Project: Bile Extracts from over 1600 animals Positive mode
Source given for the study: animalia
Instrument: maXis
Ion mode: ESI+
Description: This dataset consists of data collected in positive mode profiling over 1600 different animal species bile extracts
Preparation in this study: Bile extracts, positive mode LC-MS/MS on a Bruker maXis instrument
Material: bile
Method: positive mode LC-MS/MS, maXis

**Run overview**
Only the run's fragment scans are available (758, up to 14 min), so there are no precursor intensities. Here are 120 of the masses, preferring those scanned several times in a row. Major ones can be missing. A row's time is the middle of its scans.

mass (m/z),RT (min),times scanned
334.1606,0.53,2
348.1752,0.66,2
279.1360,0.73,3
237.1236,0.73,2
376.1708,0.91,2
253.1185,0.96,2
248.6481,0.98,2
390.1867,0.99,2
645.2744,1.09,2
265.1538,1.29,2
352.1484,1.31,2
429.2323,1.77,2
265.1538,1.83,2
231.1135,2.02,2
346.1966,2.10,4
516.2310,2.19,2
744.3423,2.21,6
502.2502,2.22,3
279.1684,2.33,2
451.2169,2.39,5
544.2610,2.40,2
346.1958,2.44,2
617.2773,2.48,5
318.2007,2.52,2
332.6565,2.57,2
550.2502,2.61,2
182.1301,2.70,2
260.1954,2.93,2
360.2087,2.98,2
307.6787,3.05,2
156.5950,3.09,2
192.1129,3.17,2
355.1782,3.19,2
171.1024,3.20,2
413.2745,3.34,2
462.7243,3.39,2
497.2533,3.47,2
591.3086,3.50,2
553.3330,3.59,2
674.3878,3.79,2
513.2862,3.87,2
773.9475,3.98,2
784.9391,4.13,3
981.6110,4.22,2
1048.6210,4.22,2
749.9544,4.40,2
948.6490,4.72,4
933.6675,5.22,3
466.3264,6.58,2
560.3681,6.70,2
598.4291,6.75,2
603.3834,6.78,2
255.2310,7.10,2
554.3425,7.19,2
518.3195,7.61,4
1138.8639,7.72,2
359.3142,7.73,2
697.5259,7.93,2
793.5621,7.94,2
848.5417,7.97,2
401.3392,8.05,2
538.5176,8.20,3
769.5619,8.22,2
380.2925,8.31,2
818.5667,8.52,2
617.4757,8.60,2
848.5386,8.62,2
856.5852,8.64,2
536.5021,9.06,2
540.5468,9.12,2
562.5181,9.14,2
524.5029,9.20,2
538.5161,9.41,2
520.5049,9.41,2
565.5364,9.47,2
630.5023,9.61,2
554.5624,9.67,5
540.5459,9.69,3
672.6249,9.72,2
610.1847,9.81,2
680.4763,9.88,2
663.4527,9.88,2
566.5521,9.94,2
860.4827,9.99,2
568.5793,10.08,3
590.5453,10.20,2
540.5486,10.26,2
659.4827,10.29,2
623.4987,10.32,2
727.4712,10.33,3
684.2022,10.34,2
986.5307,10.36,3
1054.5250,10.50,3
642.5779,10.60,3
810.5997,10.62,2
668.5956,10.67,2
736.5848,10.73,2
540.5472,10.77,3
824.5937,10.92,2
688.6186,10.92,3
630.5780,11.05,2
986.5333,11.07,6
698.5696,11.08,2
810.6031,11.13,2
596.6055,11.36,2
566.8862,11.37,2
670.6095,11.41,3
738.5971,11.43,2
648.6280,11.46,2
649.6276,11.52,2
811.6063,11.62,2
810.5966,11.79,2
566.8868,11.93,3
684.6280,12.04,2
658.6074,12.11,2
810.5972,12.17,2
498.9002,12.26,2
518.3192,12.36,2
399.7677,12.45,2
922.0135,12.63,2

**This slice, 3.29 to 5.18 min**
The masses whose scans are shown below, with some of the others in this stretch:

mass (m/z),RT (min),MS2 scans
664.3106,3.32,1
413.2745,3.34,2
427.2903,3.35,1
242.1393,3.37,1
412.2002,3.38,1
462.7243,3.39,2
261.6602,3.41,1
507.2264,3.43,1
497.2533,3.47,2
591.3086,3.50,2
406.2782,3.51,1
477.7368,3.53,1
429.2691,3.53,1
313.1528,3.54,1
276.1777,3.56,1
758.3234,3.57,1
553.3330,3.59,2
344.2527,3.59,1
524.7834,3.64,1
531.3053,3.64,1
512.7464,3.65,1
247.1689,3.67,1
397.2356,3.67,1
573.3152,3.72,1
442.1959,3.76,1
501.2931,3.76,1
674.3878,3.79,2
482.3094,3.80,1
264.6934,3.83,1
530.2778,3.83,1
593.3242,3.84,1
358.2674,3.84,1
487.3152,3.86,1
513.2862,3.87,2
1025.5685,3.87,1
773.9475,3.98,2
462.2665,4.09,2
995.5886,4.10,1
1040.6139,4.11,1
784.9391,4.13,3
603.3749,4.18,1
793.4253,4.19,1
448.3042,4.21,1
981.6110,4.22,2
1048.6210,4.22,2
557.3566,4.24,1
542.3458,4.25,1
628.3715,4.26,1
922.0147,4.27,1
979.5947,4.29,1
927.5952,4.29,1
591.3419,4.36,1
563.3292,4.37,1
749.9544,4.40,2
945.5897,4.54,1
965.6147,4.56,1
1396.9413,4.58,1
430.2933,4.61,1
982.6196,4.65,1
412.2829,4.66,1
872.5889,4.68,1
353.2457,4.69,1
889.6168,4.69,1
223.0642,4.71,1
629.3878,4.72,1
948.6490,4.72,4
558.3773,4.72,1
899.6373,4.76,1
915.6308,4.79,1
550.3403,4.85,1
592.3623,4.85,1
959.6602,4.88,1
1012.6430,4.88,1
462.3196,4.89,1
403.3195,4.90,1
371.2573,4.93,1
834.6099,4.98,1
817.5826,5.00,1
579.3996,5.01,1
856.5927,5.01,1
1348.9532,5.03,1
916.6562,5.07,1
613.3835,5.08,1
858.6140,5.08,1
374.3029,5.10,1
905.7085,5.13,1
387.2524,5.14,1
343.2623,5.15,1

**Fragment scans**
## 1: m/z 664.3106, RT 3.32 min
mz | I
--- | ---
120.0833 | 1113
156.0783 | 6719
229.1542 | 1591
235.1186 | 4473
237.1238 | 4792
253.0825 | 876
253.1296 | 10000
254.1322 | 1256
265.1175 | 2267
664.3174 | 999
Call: Ion formula probably C26H54N3O12S2+. Another ion of the same compound would help confirm this. Confidence 0.53.
Fragment ions:
- 120.0833 C5H14NS+
- 229.1542 C11H21N2O3+
- 237.1238 C12H17N2O3+
- 265.1175 C13H17N2O4+
- 664.3174 precursor

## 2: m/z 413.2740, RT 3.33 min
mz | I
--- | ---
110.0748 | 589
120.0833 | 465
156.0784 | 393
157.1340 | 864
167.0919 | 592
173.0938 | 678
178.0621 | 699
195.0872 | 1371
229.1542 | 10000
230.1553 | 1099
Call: C20H37N4O5+; most likely C20H36N4O5 as [M+H]+. No structure assigned. Confidence 0.91. Class: Polypeptides.
Fragment ions:
- 157.1340 C8H17N2O+
- 173.0938 C7H13N2O3+
- 178.0621 C8H8N3O2+
- 195.0872 C8H11N4O2+
- 229.1542 C11H21N2O3+

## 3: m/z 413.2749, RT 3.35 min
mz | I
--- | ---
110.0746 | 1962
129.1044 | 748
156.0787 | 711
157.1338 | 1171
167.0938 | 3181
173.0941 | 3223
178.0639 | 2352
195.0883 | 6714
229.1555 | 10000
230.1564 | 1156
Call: C20H37N4O5+; most likely C20H36N4O5 as [M+H]+. No structure assigned. Confidence 0.90.
Fragment ions:
- 157.1338 C8H17N2O+
- 167.0938 C7H11N4O+
- 173.0941 C7H13N2O3+
- 178.0639 C13H8N+
- 195.0883 C8H11N4O2+
- 229.1555 C11H21N2O3+

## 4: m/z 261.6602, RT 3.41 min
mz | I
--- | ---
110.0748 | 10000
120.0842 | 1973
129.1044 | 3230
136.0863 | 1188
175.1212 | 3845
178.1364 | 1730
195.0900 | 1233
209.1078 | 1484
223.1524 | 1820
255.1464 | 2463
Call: Unknown.

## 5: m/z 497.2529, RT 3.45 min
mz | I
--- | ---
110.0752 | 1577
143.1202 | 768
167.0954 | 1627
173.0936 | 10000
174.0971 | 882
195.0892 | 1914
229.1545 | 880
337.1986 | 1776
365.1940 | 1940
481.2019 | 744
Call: Ion formula probably C26H41O7S+. Another ion of the same compound would help confirm this. Some main peaks are unassigned, so the spectrum may be mixed.

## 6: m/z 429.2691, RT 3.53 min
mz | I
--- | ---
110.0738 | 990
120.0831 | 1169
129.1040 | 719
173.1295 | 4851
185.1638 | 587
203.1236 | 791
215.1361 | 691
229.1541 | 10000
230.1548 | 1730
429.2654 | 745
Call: C20H37N4O6+; most likely C20H36N4O6 as [M+H]+. No structure assigned. Confidence 0.92.
Structure candidates for C20H36N4O6 [M+H]+, most likely first:
- CCC(C)C(NC(=O)C1CCCN1C(=O)C(NC(=O)C(N)C(C)O)C(C)C)C(=O)O (in silico), p=7%
- CC(C)CC(NC(=O)C1CCCN1C(=O)C(NC(=O)C(N)C(C)O)C(C)C)C(=O)O (in silico), p=6%
- other, p=87%
Fragment ions:
- 129.1040 C6H13N2O+
- 173.1295 C8H17N2O2+
- 185.1638 C10H21N2O+
- 229.1541 C11H21N2O3+

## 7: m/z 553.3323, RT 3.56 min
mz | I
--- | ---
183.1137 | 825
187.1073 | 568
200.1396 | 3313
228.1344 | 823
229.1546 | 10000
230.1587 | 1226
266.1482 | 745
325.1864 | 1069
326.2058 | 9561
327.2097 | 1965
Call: C26H45N6O7+; most likely C26H44N6O7 as [M+H]+. No structure assigned. Confidence 0.99.
Fragment ions:
- 183.1137 C9H15N2O2+
- 187.1073 C8H15N2O3+
- 200.1396 C9H18N3O2+
- 228.1344 C10H18N3O3+
- 229.1546 C11H21N2O3+

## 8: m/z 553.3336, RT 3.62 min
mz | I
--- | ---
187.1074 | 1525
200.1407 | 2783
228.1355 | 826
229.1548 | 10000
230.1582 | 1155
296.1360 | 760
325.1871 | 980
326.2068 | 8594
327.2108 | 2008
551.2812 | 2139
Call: C26H45N6O7+; most likely C26H44N6O7 as [M+H]+. No structure assigned. Confidence 0.96. Class: Polypeptides.
Fragment ions:
- 187.1074 C8H15N2O3+
- 200.1407 C9H18N3O2+
- 228.1355 C10H18N3O3+
- 229.1548 C11H21N2O3+
- 296.1360 C12H18N5O4+

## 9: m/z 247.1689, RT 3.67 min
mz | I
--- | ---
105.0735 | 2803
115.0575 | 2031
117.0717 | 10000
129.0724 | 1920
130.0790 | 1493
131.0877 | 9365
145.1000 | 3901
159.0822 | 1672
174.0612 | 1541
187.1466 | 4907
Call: The ion is C16H23O2+. Confidence 0.98.
Structure candidates for C16H22O2 [M+H]+, most likely first:
- alpha-Amylcinnamyl acetate, CCCCCC(=Cc1ccccc1)COC(C)=O, p=16%
- other, p=84%
Fragment ions:
- 117.0717 C9H9+
- 131.0877 C10H11+
- 145.1000 C11H13+
- 159.0822 C11H11O+
- 187.1466 C14H19+

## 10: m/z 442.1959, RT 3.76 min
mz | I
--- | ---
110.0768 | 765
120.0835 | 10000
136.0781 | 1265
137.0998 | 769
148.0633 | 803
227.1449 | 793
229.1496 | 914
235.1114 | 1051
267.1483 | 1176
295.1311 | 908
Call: Ion formula probably C23H28N3O6+. Some main peaks are unassigned, so the spectrum may be mixed.

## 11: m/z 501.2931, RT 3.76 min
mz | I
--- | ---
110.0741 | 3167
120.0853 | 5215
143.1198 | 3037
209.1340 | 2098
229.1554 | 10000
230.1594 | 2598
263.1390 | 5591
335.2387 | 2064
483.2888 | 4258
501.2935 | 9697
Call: Precursor loses H2O to 483.2888. By mass alone: 143.1198 C7H15N2O+.

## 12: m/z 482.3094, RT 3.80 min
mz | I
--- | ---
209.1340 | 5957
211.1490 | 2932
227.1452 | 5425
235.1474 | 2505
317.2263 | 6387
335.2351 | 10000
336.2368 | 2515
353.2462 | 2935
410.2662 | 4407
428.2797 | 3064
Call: C26H44NO7+; most likely C26H43NO7 as [M+H]+. No structure assigned. Confidence 0.96.
Structure candidates for C26H43NO7 [M+H]+, most likely first:
- CC(CCC(=O)NCC(=O)O)C1CCC2C3C(O)CC4C(O)C(O)CCC4(C)C3CC(O)C12C, p=6%
- CC(CCC(=O)NCC(=O)O)C1CCC2C3C(O)C(O)C4CC(O)CCC4(C)C3CC(O)C12C (in silico), p=5%
- CC(CCC(=O)NCC(=O)O)C1CCC2C3C(O)CC4CC(O)CC(O)C4(C)C3CC(O)C12C (in silico), p=3%
- other, p=86%
Fragment ions:
- 209.1340 C16H17+
- 211.1490 C16H19+
- 227.1452 C16H19O+
- 235.1474 C18H19+
- 317.2263 C24H29+
- 335.2351 C24H31O+
- 353.2462 C24H33O2+
- 428.2797 C26H38NO4+

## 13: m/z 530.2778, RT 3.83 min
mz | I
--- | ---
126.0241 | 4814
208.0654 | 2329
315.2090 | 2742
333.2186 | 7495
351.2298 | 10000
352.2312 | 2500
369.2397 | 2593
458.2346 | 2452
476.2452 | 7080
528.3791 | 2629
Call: C26H44NO8S+; most likely C26H43NO8S as [M+H]+. No structure assigned. Confidence 0.94. Class: Steroids and steroid derivatives.
Structure candidates for C26H43NO8S [M+H]+, most likely first:
- CC(C=CC(=O)NCCS(=O)(=O)O)C1CCC2C3C(O)C(O)C4CC(O)CCC4(C)C3CC(O)C12C, p=10%
- other, p=90%
Fragment ions:
- 208.0654 C7H14NO4S+
- 315.2090 C24H27+
- 333.2186 C24H29O+
- 351.2298 C24H31O2+
- 369.2397 C24H33O3+
- 458.2346 C26H36NO4S+
- 476.2452 C26H38NO5S+

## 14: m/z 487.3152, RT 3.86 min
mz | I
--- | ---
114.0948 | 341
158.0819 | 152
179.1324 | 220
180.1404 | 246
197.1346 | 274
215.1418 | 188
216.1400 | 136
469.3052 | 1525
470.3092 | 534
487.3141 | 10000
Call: Precursor loses H2O to 469.3052. Ranked ion formulas (unconfirmed): C28H43N2O5+ 0.68. Assuming C28H43N2O5+: assigned product ions: 469.3052 C28H41N2O4+, 216.1400 C14H18NO+, 197.1346 C15H17+, 180.1404 C11H18NO+, 158.0819 C7H12NO3+.

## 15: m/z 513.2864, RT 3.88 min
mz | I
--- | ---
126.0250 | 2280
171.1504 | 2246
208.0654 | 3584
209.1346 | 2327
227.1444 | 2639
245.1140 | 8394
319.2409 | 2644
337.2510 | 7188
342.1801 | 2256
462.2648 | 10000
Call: The ion is C27H45O7S+. A better scan would help confirm this. Confidence 0.96.
Fragment ions:
- 319.2409 C24H31+
- 337.2510 C24H33O+

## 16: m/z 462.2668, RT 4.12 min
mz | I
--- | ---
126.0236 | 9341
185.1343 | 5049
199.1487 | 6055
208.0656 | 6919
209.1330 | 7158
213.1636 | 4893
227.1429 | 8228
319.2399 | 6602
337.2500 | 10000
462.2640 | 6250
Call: Ion formula probably C26H40NO4S+. Confidence 0.64.
Fragment ions:
- 126.0236 C2H8NO3S+
- 199.1487 C15H19+
- 208.0656 C7H14NO4S+
- 209.1330 C16H17+
- 213.1636 C16H21+
- 227.1429 C16H19O+
- 319.2399 C24H31+
- 337.2500 C24H33O+
- 462.2640 precursor

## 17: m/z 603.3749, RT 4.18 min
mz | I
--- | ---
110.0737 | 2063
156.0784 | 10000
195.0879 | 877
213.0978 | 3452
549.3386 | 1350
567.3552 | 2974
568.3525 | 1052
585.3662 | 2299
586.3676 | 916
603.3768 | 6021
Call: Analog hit: His-bMCA | CC(CCC(=O)NC(Cc1c[nH]cn1)C(=O)O)C1CCC2C3C(O)C(O)C4CC(O)CCC4(C)C3CCC12C | [M+H]+ | delta +57.0215 | +C2H3NO. Formula C32H50N4O7, [M+H]+. The link is tentative.
Fragment ions:
- 567.3552 C32H47N4O5+
- 585.3662 C32H49N4O6+
- 603.3768 precursor

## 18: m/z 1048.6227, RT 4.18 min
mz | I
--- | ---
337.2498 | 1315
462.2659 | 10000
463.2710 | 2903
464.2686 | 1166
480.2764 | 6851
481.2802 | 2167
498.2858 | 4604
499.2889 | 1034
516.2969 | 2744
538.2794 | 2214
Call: The ion is C52H94N3O14S2+. Another ion of the same compound would help confirm this. Confidence 0.97.

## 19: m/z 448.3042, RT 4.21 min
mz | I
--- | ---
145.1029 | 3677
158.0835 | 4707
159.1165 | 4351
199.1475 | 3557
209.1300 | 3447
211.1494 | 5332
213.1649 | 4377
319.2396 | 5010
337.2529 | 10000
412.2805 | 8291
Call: The ion is C26H42NO5+. Confidence 1.00. Class: Steroids and steroid derivatives.
Fragment ions:
- 145.1029 C11H13+
- 159.1165 C12H15+
- 199.1475 C15H19+
- 211.1494 C16H19+
- 213.1649 C16H21+
- 319.2396 C24H31+
- 337.2529 C24H33O+
- 412.2805 C26H38NO3+

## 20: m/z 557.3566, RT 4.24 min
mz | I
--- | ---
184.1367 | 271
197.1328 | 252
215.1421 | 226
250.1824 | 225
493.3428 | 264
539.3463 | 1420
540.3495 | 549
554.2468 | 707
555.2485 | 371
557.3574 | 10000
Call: Ion formula probably C29H50NO9+. The selected precursor is its M+1 isotope peak.

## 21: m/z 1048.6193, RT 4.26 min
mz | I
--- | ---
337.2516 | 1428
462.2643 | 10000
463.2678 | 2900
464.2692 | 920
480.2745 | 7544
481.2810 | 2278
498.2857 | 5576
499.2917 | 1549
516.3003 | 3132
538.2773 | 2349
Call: The ion is C52H94N3O14S2+. Another ion of the same compound would help confirm this. Confidence 0.98.

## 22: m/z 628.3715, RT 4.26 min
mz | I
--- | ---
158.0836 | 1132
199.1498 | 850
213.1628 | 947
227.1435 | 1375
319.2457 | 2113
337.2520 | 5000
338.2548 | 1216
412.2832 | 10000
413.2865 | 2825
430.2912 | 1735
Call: The ion is C32H54NO11+. Confidence 0.99.
Fragment ions:
- 199.1498 C15H19+
- 213.1628 C16H21+
- 227.1435 C16H19O+
- 337.2520 C24H33O+

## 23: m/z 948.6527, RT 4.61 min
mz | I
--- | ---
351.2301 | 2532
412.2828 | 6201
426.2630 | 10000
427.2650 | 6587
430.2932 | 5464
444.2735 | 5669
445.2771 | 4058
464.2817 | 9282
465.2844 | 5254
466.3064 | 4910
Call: Ion formula probably C52H90N3O12+. Another ion of the same compound would help confirm this. Confidence 0.67.

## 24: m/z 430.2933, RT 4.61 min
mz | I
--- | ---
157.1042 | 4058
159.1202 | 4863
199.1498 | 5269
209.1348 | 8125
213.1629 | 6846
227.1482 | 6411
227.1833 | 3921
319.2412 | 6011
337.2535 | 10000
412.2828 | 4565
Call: The ion is C26H40NO4+. Confidence 1.00. Class: Steroids and steroid derivatives.
Fragment ions:
- 199.1498 C15H19+
- 209.1348 C16H17+
- 213.1629 C16H21+
- 319.2412 C24H31+
- 337.2535 C24H33O+
- 412.2828 C26H38NO3+

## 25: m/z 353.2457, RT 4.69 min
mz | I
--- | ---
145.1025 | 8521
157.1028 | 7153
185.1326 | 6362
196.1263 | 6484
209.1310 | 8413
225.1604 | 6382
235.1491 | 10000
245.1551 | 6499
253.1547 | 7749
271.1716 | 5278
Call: The ion is C24H33O2+. Confidence 1.00.
Fragment ions:
- 145.1025 C11H13+
- 157.1028 C12H13+
- 185.1326 C14H17+
- 209.1310 C16H17+
- 235.1491 C18H19+
- 245.1551 C16H21O2+
- 271.1716 C18H23O2+

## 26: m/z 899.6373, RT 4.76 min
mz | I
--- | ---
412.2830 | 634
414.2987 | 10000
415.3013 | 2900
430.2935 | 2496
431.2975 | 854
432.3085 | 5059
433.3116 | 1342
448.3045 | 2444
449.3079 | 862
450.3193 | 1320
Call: The ion is C52H87N2O10+. Confidence 1.00. Class: Steroids and steroid derivatives.
Fragment ions:
- 412.2830 C26H38NO3+
- 414.2987 C26H40NO3+
- 430.2935 C26H40NO4+

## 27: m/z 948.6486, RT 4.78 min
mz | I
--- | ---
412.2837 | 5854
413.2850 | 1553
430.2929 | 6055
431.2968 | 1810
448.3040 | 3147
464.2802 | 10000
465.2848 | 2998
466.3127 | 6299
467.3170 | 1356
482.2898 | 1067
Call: [2M+NH4]+ of C26H43NO6; probably glycocholic acid, CC(CCC(=O)NCC(=O)O)C1CCC2C3C(O)CC4CC(O)CCC4(C)C3CC(O)C12C or a near isomer. Another ion of the same compound would help confirm this. Confidence 0.88.

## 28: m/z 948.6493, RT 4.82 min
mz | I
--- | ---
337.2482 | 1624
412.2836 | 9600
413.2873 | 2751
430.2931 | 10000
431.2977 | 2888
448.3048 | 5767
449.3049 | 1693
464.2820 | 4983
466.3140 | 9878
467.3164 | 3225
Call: Ion formula probably C52H90N3O12+. Another ion of the same compound would help confirm this. Confidence 0.83.
Fragment ions:
- 337.2482 C19H33N2O3+

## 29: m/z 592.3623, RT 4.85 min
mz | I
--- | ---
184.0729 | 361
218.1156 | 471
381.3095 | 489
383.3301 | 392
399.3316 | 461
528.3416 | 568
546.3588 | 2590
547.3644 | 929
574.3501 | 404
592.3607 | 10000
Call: Precursor loses H2O to 574.3501, CH2O2 to 546.3588.

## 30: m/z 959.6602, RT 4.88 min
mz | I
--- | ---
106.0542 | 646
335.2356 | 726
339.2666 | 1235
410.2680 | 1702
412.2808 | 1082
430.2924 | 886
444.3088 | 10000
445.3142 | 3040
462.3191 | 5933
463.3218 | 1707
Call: Ion formula probably C54H91N2O12+. Another ion of the same compound would help confirm this. Confidence 0.72.
Fragment ions:
- 410.2680 C26H36NO3+

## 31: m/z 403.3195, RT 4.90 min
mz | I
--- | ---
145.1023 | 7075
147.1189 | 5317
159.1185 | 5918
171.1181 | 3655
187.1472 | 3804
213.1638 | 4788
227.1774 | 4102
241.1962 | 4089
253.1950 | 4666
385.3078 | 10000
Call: Level 2: C26H46O5 | [M+H-2H2O]+ | CC(CCC(O)CCO)C1CCC2C3C(O)CC4CC(O)CCC4(C)C3CC(O)C12C. Compound class: Steroids and steroid derivatives.
Fragment ions:
- 145.1023 C11H13+
- 147.1189 C11H15+
- 159.1185 C12H15+
- 171.1181 C13H15+
- 187.1472 C14H19+
- 213.1638 C16H21+
- 227.1774 C17H23+
- 241.1962 C18H25+
- 385.3078 C26H41O2+

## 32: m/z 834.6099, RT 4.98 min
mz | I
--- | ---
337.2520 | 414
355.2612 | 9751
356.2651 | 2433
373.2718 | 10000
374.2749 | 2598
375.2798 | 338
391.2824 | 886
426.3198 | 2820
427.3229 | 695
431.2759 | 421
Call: The ion is C48H84NO10+. Confidence 0.97. Class: Steroids and steroid derivatives.
Fragment ions:
- 337.2520 C24H33O+
- 355.2612 C24H35O2+
- 373.2718 C24H37O3+
- 391.2824 C24H39O4+

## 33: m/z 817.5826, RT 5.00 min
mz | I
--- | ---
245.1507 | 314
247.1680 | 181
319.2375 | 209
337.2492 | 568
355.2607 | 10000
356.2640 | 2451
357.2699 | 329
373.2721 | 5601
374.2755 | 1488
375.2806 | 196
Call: The ion is C48H81O10+. Confidence 1.00.
Fragment ions:
- 337.2492 C24H33O+
- 355.2607 C24H35O2+
- 373.2721 C24H37O3+

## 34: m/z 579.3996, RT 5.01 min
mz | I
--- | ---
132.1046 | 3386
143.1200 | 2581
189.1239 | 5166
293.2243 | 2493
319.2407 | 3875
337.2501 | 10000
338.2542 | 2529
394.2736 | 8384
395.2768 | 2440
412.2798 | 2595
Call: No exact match. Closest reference: a known compound, CC(CCC(=O)NCC(=O)NCC(=O)O)C1CCC2C3C(O)CC4CC(O)CCC4(C)C3CC(O)C12C ([M+H]+ 523.3378), shifted by +56.0626 (+C4H8). Formula C32H54N2O7, [M+H]+. The link is tentative.
Fragment ions:
- 189.1239 C8H17N2O3+
- 319.2407 C19H31N2O2+
- 337.2501 C19H33N2O3+

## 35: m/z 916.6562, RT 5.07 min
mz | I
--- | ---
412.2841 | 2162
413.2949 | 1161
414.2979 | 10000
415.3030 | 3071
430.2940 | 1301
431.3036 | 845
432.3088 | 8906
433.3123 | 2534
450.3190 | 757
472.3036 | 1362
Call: The ion is C52H90N3O10+. Another ion of the same compound would help confirm this. Confidence 0.95.

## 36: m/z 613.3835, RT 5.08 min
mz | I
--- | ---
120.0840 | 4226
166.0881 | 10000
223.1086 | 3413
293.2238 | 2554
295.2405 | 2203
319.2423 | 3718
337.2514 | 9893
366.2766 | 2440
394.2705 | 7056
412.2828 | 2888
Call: C35H53N2O7+; most likely C35H52N2O7 as [M+H]+. No structure assigned. Confidence 0.95. Class: Steroids and steroid derivatives.
Structure candidates for C35H52N2O7 [M+H]+, most likely first:
- CC(CCC(=O)NCC(=O)NC(Cc1ccccc1)C(=O)O)C1CCC2C3C(O)CC4CC(O)CCC4(C)C3CC(O)C12C (in silico), p=21%
- other, p=79%
Fragment ions:
- 166.0881 C9H12NO2+
- 223.1086 C11H15N2O3+
- 412.2828 C26H38NO3+

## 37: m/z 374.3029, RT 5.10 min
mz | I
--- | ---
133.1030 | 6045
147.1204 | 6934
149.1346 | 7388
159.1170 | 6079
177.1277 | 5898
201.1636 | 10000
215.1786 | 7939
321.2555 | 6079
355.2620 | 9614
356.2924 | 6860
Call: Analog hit: glycodeoxycholic acid | CC(CCC(=O)NCC(=O)O)C1CCC2C3CCC4CC(O)CCC4(C)C3CC(O)C12C | [M+H-H2O]+ | delta -58.0055 | -C2H2O2. That gives C24H40NO2+. Treat the relationship as a lead only.
Fragment ions:
- 133.1030 C10H13+
- 149.1346 C11H17+
- 159.1170 C12H15+
- 177.1277 C12H17O+
- 201.1636 C15H21+
- 215.1786 C16H23+
- 321.2555 C24H33+
- 356.2924 C24H38NO+

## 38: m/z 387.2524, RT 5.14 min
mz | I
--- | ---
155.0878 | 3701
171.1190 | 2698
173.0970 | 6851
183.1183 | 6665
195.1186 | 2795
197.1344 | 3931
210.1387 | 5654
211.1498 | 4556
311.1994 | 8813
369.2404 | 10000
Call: The ion is C24H35O4+. Confidence 0.99.
Fragment ions:
- 171.1190 C13H15+
- 173.0970 C12H13O+
- 183.1183 C14H15+
- 195.1186 C15H15+
- 197.1344 C15H17+
- 211.1498 C16H19+
- 311.1994 C21H27O2+
- 369.2404 C24H33O3+

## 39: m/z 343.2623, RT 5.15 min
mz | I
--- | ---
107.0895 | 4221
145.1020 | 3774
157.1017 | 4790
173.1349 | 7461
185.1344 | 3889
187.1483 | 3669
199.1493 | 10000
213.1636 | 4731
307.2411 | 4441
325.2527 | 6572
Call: The ion is C23H35O2+. Confidence 0.98.
Structure candidates for C23H34O2 [M+H]+, most likely first:
- CC=C1CCC2C3CC=C4CC(OC(C)=O)CCC4(C)C3CCC12C, p=7%
- C=CC(C)C1C(=O)CC2C3CC=C4CC(O)CCC4(C)C3CCC21C, p=5%
- CC=C1CCC2C3CCC4CC(OC(C)=O)CCC4(C)C3=CCC12C, p=5%
- other, p=83%
Fragment ions:
- 145.1020 C11H13+
- 157.1017 C12H13+
- 185.1344 C14H17+
- 187.1483 C14H19+
- 199.1493 C15H19+
- 213.1636 C16H21+
- 307.2411 C23H31+
- 325.2527 C23H33O+

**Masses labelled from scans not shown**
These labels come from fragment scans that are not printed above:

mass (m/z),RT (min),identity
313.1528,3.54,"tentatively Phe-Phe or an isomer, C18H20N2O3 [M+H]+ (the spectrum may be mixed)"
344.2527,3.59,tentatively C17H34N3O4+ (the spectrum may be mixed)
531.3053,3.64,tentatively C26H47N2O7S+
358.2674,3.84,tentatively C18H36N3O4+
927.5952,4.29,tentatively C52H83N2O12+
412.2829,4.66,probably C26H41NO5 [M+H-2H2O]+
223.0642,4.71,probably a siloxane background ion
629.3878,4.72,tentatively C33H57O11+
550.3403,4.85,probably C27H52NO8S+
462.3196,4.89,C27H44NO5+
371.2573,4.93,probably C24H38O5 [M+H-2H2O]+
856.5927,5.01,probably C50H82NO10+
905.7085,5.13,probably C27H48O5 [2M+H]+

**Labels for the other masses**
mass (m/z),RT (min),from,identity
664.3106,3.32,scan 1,tentatively C26H54N3O12S2+
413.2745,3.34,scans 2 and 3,probably C20H36N4O5 [M+H]+
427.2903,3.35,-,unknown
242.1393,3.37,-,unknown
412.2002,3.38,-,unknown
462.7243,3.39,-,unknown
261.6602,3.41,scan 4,unknown
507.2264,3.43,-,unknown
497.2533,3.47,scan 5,tentatively C26H41O7S+ (the spectrum may be mixed)
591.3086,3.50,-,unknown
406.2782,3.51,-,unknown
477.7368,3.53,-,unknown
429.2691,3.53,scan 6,probably C20H36N4O6 [M+H]+
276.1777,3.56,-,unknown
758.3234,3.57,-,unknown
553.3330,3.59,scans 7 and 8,probably C26H44N6O7 [M+H]+
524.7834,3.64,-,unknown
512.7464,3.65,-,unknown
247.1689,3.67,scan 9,C16H23O2+
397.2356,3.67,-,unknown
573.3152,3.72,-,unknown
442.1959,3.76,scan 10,tentatively C23H28N3O6+ (the spectrum may be mixed)
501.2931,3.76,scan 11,unknown
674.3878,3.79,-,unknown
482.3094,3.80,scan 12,probably C26H43NO7 [M+H]+
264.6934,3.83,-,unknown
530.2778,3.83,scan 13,probably C26H43NO8S [M+H]+
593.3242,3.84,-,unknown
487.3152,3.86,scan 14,unknown
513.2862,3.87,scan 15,probably C27H45O7S+
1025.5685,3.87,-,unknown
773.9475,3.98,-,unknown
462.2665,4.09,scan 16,tentatively C26H40NO4S+
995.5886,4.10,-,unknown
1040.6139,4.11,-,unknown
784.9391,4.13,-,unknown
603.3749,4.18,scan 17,probably C32H50N4O7 [M+H]+
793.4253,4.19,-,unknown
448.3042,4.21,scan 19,C26H42NO5+
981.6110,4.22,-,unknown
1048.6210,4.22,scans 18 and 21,probably C52H94N3O14S2+
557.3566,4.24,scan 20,perhaps an isotope peak of C29H50NO9+
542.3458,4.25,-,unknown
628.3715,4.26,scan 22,C32H54NO11+
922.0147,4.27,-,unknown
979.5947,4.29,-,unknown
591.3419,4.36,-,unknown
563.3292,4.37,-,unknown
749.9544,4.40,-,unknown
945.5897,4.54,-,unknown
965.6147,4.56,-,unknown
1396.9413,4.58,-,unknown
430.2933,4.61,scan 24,C26H40NO4+
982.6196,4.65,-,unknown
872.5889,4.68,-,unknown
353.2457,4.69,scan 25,C24H33O2+
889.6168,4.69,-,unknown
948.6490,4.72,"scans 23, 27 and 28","likely glycocholic acid or an isomer, C26H43NO6 [2M+NH4]+"
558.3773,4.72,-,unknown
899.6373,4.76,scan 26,C52H87N2O10+
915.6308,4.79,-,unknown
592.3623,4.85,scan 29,unknown
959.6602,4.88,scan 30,tentatively C54H91N2O12+
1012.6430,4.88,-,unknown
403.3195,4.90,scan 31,"putatively CC(CCC(O)CCO)C1CCC2C3C(O)CC4CC(O)CCC4(C)C3CC(O)C12C, C26H46O5 [M+H-2H2O]+"
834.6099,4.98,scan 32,C48H84NO10+
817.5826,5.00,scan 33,C48H81O10+
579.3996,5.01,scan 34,probably C32H54N2O7 [M+H]+
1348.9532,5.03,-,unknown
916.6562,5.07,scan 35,probably C52H90N3O10+
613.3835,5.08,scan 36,probably C35H52N2O7 [M+H]+
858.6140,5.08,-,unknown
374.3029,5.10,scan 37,C24H40NO2+
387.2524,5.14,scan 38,C24H35O4+
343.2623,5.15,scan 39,C23H35O2+